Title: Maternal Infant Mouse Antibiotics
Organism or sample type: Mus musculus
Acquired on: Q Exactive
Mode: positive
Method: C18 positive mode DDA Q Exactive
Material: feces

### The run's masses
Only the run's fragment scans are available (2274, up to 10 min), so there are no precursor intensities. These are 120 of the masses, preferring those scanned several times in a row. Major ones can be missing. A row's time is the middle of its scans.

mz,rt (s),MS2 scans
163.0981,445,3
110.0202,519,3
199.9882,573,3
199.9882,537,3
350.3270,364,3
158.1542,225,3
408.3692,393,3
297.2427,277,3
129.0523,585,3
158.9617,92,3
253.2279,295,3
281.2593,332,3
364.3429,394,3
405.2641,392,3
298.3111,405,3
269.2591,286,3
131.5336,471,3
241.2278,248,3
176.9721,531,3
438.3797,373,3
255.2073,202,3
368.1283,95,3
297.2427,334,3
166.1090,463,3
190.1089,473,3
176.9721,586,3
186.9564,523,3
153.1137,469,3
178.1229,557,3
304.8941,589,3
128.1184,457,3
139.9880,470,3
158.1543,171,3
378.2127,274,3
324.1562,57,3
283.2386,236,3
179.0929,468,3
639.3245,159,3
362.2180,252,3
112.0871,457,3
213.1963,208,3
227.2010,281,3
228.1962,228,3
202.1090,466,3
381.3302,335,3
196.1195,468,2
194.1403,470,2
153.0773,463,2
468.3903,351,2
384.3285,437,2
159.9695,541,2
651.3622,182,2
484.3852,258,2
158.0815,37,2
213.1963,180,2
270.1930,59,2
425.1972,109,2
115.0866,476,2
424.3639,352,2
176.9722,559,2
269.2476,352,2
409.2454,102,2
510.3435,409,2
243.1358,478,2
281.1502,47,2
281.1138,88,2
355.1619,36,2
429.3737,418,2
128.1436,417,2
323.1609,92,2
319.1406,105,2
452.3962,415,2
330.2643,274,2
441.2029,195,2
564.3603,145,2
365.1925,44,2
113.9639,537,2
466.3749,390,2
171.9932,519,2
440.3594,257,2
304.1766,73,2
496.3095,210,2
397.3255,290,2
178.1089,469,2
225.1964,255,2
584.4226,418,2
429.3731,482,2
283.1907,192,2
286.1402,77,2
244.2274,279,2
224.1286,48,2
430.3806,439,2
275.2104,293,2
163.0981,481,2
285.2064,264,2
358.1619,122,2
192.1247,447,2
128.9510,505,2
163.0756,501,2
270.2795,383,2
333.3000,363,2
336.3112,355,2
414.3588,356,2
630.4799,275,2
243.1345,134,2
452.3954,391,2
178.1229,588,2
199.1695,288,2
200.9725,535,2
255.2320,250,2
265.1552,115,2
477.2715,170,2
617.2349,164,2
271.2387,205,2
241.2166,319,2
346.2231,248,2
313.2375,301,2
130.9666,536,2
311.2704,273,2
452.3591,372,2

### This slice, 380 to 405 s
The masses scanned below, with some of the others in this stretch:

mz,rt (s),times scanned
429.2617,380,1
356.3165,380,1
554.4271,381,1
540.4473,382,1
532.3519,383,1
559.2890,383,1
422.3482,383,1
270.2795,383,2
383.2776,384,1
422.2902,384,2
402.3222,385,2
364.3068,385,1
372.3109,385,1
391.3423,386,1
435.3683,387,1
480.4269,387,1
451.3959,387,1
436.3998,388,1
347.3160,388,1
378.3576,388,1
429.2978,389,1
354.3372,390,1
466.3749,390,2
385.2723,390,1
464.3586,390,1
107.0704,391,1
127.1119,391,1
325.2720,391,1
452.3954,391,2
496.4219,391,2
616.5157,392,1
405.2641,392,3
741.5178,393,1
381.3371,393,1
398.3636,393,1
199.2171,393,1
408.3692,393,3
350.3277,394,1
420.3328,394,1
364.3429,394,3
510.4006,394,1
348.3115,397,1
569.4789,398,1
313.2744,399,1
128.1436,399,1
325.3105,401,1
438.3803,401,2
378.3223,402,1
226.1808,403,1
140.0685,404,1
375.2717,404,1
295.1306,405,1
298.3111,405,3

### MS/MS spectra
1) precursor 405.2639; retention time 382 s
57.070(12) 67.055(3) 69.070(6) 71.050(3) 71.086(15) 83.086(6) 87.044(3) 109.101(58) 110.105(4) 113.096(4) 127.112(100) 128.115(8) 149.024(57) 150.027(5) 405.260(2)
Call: C24H37O5+; most likely C24H36O5 as [M+H]+. No structure assigned. Estimated probability 0.95. Class: Benzene and substituted derivatives.

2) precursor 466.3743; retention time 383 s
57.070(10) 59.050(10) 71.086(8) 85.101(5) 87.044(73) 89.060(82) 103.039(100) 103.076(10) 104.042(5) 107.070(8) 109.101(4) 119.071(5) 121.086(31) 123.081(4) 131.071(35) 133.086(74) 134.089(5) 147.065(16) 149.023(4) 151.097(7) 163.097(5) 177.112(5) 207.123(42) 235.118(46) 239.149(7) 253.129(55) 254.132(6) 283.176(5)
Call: Fragments: 253.129 C10H21O7+, 235.118 C10H19O6+, 207.123 C9H19O5+, 131.071 C6H11O3+, 103.039 C4H7O3+, 87.044 C4H7O2+. C24H52NO7+; most likely C24H48O7 as [M+NH4]+. No structure assigned. Estimated probability 0.82.

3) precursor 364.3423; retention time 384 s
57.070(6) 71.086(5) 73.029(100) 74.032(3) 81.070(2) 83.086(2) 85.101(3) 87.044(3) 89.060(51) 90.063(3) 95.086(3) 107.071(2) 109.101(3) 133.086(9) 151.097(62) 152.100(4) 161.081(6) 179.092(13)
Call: Assigned product ions: 151.097 C6H15O4+, 73.029 C3H5O2+, 57.070 C4H9+. Tentatively 2-[2-(2-tetradecoxyethoxy)ethoxy]ethanol, CCCCCCCCCCCCCCOCCOCCOCCO or a related isomer (C20H42O4, [M+NH4]+). Estimated probability 0.68. Class: Organooxygen compounds.

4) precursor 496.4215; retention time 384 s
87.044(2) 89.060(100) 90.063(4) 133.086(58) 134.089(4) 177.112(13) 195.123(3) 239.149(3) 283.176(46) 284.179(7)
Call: C26H58NO7+; most likely C26H54O7 as [M+NH4]+. No structure assigned. Estimated probability 0.92. Class: Organooxygen compounds.

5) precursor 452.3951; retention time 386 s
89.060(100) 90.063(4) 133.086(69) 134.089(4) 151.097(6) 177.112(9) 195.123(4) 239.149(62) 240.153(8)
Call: Peaks explained: 239.149 C10H23O6+, 151.097 C6H15O4+. [M+NH4]+ of C24H50O6; probably CCCCCCCCCCCCCCOCCOCCOCCOCCOCCO or a near isomer. Estimated probability 0.75. Class: Organooxygen compounds.

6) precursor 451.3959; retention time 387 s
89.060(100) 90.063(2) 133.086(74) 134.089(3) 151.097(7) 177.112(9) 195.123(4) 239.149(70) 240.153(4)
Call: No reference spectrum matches. No formula scored well. Fragments with one fitting formula: 151.097 C6H15O4+, 133.086 C6H13O3+, 89.060 C4H9O2+.

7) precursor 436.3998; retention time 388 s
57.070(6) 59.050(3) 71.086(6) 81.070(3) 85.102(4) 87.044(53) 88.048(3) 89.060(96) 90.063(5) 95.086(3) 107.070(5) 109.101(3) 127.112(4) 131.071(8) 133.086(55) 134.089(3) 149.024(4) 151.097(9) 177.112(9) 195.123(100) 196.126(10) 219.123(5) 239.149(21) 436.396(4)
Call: C24H54NO5+; most likely C24H50O5 as [M+NH4]+. No structure assigned. Estimated probability 0.91. Class: Organooxygen compounds.
Candidates for C24H50O5 [M+NH4]+, with the chance of each:
- 51% 2-[2-[2-(2-hexadecoxyethoxy)ethoxy]ethoxy]ethanol, CCCCCCCCCCCCCCCCOCCOCCOCCOCCO
- 49% something else

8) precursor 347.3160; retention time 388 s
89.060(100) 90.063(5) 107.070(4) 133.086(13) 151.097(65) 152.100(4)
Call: Assigned ions: 151.097 C6H15O4+, 107.070 C4H11O3+. [M+H]+ of C20H42O4; probably 2-[2-(2-tetradecoxyethoxy)ethoxy]ethanol, CCCCCCCCCCCCCCOCCOCCOCCO or a near isomer. Estimated probability 0.74. Class: Organooxygen compounds.

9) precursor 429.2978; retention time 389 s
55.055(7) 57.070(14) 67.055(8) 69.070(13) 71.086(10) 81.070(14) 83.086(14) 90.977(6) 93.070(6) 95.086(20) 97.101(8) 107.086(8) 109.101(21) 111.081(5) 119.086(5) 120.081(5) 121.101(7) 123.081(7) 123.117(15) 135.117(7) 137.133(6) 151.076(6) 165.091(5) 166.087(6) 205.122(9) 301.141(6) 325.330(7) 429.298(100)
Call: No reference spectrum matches. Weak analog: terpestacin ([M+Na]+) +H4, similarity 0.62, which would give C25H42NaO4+. Ranked ion formulas (unconfirmed): C25H42NaO4+ 0.35. Fragments with one fitting formula: 123.117 C9H15+, 109.101 C8H13+, 95.086 C7H11+, 83.086 C6H11+, 57.070 C4H9+.

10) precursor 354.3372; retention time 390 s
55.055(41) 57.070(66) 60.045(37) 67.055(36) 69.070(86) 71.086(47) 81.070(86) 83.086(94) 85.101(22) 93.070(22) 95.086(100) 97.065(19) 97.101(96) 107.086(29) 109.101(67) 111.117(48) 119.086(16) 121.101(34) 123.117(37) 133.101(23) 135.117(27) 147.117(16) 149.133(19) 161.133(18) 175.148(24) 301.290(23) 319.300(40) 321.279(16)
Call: Ion formula C22H44NO2+; adduct and structure open. Estimated probability 1.00.

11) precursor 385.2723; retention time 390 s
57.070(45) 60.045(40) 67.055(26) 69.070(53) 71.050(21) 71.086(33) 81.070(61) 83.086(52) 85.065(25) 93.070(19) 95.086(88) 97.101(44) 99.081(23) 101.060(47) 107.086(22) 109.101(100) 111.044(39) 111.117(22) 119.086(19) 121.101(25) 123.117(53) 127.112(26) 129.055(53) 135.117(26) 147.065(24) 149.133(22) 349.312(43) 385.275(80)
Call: Appears at about the same time as scan 8, and the two masses fit one molecule, C20H42O4, as [M+H]+ there and [M+K]+ here. From this scan alone: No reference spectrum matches. No formula scored well. Fragments with one fitting formula: 129.055 C6H9O3+, 109.101 C8H13+, 95.086 C7H11+, 81.070 C6H9+, 69.070 C5H9+.

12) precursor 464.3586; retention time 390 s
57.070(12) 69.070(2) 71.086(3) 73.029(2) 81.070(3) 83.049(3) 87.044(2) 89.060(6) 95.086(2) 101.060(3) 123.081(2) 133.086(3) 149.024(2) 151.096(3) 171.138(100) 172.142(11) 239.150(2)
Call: Assigned product ions: 171.138 C10H19O2+, 57.070 C4H9+. Likely Tetraethylene glycol di(2-ethylhexanoate), CCCCC(CC)C(=O)OCCOCCOCCOCCOC(=O)C(CC)CCCC (C24H46O7, [M+NH4]+). Estimated probability 0.72.
Candidates for C24H46O7 [M+NH4]+, with the chance of each:
- 72% Tetraethylene glycol di(2-ethylhexanoate), CCCCC(CC)C(=O)OCCOCCOCCOCCOC(=O)C(CC)CCCC
- 28% something else

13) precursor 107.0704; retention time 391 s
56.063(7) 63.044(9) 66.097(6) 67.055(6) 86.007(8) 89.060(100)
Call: C4H11O3+; most likely C4H10O3 as [M+H]+. No structure assigned. Estimated probability 0.98.
Candidates for C4H10O3 [M+H]+, with the chance of each:
- 49% Diethylene glycol, OCCOCCO
- 13% 1,2,4-Butanetriol, OCCC(O)CO
- 9% 3-methoxypropane-1,2-diol, COCC(O)CO
- 5% 1-Deoxy-threitol, CC(O)C(O)CO
- 24% something else

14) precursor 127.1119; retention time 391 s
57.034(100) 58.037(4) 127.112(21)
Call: C8H15O+; most likely C8H14O as [M+H]+. No structure assigned. Estimated probability 0.93.

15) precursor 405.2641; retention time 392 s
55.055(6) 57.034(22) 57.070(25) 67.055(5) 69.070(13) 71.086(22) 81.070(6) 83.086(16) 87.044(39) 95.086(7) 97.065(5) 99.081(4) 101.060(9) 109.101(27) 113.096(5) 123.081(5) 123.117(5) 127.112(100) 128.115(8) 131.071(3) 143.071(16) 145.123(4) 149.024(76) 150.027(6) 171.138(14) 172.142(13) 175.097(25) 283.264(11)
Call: C24H37O5+; most likely C24H36O5 as [M+H]+. No structure assigned. Estimated probability 0.81. Class: Benzene and substituted derivatives.

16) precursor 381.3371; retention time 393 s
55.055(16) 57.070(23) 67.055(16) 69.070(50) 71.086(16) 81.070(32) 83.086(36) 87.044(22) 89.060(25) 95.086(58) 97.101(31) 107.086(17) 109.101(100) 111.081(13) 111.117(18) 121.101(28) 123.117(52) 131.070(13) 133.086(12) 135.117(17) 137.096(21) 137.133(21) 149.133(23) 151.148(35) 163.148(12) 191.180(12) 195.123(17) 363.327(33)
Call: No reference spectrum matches. No formula scored well. Precursor loses H2O to 363.327. Fragments with one fitting formula: 123.117 C9H15+, 109.101 C8H13+, 95.086 C7H11+, 83.086 C6H11+, 69.070 C5H9+.

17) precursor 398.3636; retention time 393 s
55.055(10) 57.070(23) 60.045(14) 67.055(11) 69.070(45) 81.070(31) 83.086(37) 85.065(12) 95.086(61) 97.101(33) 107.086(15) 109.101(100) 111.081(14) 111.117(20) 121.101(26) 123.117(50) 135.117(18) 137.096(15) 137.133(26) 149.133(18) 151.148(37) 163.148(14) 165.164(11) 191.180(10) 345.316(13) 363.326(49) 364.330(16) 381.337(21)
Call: C24H48NO3+; most likely C24H44O3 as [M+NH4]+. No structure assigned. Estimated probability 0.98.

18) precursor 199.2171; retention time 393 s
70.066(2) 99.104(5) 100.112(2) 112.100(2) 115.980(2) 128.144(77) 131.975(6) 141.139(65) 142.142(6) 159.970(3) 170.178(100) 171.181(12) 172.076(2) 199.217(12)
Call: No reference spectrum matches. Ranked ion formulas (unconfirmed): C12H27N2+ 0.73. If right, neutral C12H26N2, [M+H]+. If C12H27N2+: assigned ions: 141.139 C8H17N2+, 128.144 C8H18N+.

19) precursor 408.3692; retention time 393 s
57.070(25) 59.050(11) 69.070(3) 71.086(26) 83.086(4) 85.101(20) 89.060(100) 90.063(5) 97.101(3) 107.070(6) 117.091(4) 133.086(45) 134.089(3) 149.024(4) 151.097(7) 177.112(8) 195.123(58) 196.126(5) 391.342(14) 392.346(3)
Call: Tentatively 2-[2-[2-(2-tetradecoxyethoxy)ethoxy]ethoxy]ethanol, CCCCCCCCCCCCCCOCCOCCOCCOCCO or a related isomer (C22H46O5, [M+NH4]+). Estimated probability 0.69. Class: Organooxygen compounds.

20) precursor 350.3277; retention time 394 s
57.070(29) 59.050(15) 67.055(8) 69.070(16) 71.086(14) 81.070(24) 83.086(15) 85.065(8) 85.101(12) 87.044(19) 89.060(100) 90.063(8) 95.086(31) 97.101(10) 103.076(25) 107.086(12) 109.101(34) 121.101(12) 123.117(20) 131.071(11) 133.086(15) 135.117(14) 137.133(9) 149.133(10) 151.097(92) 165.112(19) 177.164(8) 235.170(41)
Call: Tentatively 2-[2-(2-tridecoxyethoxy)ethoxy]ethanol, CCCCCCCCCCCCCOCCOCCOCCO or a related isomer (C19H40O4, [M+NH4]+). Estimated probability 0.51.
Candidates for C19H40O4 [M+NH4]+, with the chance of each:
- 35% 2-[2-(2-tridecoxyethoxy)ethoxy]ethanol, CCCCCCCCCCCCCOCCOCCOCCO
- 5% 2-[2-(2-tridecan-2-yloxyethoxy)ethoxy]ethanol, CCCCCCCCCCCC(C)OCCOCCOCCO
- 4% 2-[2-[2-(11-methyldodecoxy)ethoxy]ethoxy]ethanol, CC(C)CCCCCCCCCCOCCOCCOCCO
- 56% something else

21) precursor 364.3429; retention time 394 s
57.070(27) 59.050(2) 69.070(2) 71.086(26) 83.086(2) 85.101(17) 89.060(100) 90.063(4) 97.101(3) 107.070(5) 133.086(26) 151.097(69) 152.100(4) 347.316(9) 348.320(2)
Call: Tentatively 2-[2-(2-tetradecoxyethoxy)ethoxy]ethanol, CCCCCCCCCCCCCCOCCOCCOCCO or a related isomer (C20H42O4, [M+NH4]+). Estimated probability 0.59. Class: Organooxygen compounds.

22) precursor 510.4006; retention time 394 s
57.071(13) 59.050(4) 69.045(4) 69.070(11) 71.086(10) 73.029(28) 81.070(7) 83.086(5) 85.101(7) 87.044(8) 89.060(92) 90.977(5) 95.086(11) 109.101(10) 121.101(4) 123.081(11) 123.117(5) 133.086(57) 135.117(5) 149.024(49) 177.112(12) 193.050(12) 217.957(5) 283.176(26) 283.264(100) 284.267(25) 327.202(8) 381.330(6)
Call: Ion formula probably C26H56NO8+. The call may need more than this one scan. Estimated probability 0.81.
Candidates for C26H52O8 [M+NH4]+, with the chance of each:
- 52% CCCCCCCCCCCCCC(=O)OCCOCCOCCOCCOCCOCCO
- 48% something else

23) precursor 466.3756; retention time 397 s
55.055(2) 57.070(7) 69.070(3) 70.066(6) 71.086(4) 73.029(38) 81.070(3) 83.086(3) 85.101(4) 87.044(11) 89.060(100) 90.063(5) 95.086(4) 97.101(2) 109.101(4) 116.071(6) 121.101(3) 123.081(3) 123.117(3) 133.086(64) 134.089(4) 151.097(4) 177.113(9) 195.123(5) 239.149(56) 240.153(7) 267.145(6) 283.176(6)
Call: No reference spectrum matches. Ranked ion formulas (unconfirmed): C24H52NO7+ 0.34. Fragments with one fitting formula: 133.086 C6H13O3+, 89.060 C4H9O2+, 87.044 C4H7O2+, 73.029 C3H5O2+, 57.070 C4H9+.

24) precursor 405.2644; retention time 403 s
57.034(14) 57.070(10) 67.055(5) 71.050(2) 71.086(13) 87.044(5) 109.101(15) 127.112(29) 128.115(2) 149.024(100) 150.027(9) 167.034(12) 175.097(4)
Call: Fragments: 167.034 C8H7O4+, 149.024 C8H5O3+, 127.112 C8H15O+, 109.101 C8H13+, 71.086 C5H11+, 57.034 C3H5O+. C24H37O5+; most likely C24H36O5 as [M+H]+. No structure assigned. Estimated probability 0.70. Class: Benzene and substituted derivatives.

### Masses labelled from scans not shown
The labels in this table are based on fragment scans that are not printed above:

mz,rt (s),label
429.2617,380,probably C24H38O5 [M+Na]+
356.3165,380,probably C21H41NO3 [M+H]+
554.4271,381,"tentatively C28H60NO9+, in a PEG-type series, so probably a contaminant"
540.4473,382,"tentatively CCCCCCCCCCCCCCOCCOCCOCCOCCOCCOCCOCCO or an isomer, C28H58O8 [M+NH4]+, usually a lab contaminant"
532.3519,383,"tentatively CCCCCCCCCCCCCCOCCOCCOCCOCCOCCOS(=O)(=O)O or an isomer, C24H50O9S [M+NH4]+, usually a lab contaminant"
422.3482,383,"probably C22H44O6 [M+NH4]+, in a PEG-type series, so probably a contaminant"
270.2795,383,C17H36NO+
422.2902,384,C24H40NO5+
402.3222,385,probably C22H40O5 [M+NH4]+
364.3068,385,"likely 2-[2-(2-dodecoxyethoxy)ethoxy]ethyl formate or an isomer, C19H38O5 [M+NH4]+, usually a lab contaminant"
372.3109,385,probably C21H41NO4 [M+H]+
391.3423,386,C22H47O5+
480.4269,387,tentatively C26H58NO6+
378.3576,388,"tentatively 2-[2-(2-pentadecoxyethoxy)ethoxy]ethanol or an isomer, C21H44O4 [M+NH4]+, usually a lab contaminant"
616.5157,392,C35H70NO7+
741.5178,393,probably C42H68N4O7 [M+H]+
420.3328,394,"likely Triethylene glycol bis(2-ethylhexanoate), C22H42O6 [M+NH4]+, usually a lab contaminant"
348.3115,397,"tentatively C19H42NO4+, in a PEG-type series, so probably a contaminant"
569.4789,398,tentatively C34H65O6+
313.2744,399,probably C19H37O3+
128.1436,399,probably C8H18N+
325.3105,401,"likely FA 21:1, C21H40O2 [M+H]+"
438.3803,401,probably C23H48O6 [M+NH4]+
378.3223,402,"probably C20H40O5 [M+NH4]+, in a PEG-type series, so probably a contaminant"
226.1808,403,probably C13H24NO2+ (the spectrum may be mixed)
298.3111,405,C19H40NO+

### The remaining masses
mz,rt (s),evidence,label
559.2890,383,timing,"probably [M+2Na-H]+ of the molecule that gives 532.3519 (tentatively CCCCCCCCCCCCCCOCCOCCOCCOCCOCCOS(=O)(=O)O or an isomer), usually a lab contaminant"
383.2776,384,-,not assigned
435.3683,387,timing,"probably [M+H]+ of the molecule that gives 452.3954 (likely CCCCCCCCCCCCCCOCCOCCOCCOCCOCCO or an isomer), usually a lab contaminant"
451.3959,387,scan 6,not assigned
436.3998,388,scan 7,probably C24H50O5 [M+NH4]+
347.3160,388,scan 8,"likely 2-[2-(2-tetradecoxyethoxy)ethoxy]ethanol or an isomer, C20H42O4 [M+H]+, usually a lab contaminant"
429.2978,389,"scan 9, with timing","probably [M+K]+ of the molecule that gives 408.3692 (C22H46O5), usually a lab contaminant"
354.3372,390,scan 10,C22H44NO2+
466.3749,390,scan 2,"probably C24H48O7 [M+NH4]+, in a PEG-type series, so probably a contaminant"
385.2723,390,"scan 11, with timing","probably [M+K]+ of the molecule that gives 347.3160 (likely 2-[2-(2-tetradecoxyethoxy)ethoxy]ethanol or an isomer), usually a lab contaminant"
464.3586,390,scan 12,"likely Tetraethylene glycol di(2-ethylhexanoate), C24H46O7 [M+NH4]+, usually a lab contaminant"
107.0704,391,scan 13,probably C4H10O3 [M+H]+
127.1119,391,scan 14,probably C8H14O [M+H]+
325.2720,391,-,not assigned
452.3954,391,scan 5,"likely CCCCCCCCCCCCCCOCCOCCOCCOCCOCCO or an isomer, C24H50O6 [M+NH4]+, usually a lab contaminant"
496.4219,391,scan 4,"probably C26H54O7 [M+NH4]+, in a PEG-type series, so probably a contaminant"
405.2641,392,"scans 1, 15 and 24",probably C24H36O5 [M+H]+
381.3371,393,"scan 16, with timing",probably [M+H]+ of the molecule that gives 398.3636 (C24H44O3)
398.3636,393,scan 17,probably C24H44O3 [M+NH4]+
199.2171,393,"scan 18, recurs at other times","not assigned (perhaps background, or a peak's tail)"
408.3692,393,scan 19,"tentatively 2-[2-[2-(2-tetradecoxyethoxy)ethoxy]ethoxy]ethanol or an isomer, C22H46O5 [M+NH4]+, usually a lab contaminant"
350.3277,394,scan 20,"tentatively 2-[2-(2-tridecoxyethoxy)ethoxy]ethanol or an isomer, C19H40O4 [M+NH4]+, usually a lab contaminant"
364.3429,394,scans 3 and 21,"tentatively 2-[2-(2-tetradecoxyethoxy)ethoxy]ethanol or an isomer, C20H42O4 [M+NH4]+, usually a lab contaminant"
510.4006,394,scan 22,"tentatively C26H56NO8+, in a PEG-type series, so probably a contaminant"
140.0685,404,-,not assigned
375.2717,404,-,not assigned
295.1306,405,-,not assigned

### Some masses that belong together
- At 383 s, 2 masses probably come from one molecule, tentatively CCCCCCCCCCCCCCOCCOCCOCCOCCOCCOS(=O)(=O)O or an isomer (C24H50O9S), usually a lab contaminant: 532.3519 [M+NH4]+ and 559.2890 [M+2Na-H]+.
- At 388 s, 2 masses probably come from one molecule, likely 2-[2-(2-tetradecoxyethoxy)ethoxy]ethanol or an isomer (C20H42O4), usually a lab contaminant: 347.3160 [M+H]+ and 385.2723 [M+K]+.
- At 391 s, 2 masses probably come from one molecule, likely CCCCCCCCCCCCCCOCCOCCOCCOCCOCCO or an isomer (C24H50O6), usually a lab contaminant: 452.3954 [M+NH4]+ and 435.3683 [M+H]+.
- At 393 s, 2 masses probably come from one molecule, C24H44O3: 398.3636 [M+NH4]+ and 381.3371 [M+H]+.
- At 393 s, 2 masses probably come from one molecule, tentatively 2-[2-[2-(2-tetradecoxyethoxy)ethoxy]ethoxy]ethanol or an isomer (C22H46O5), usually a lab contaminant: 408.3692 [M+NH4]+ and 429.2978 [M+K]+.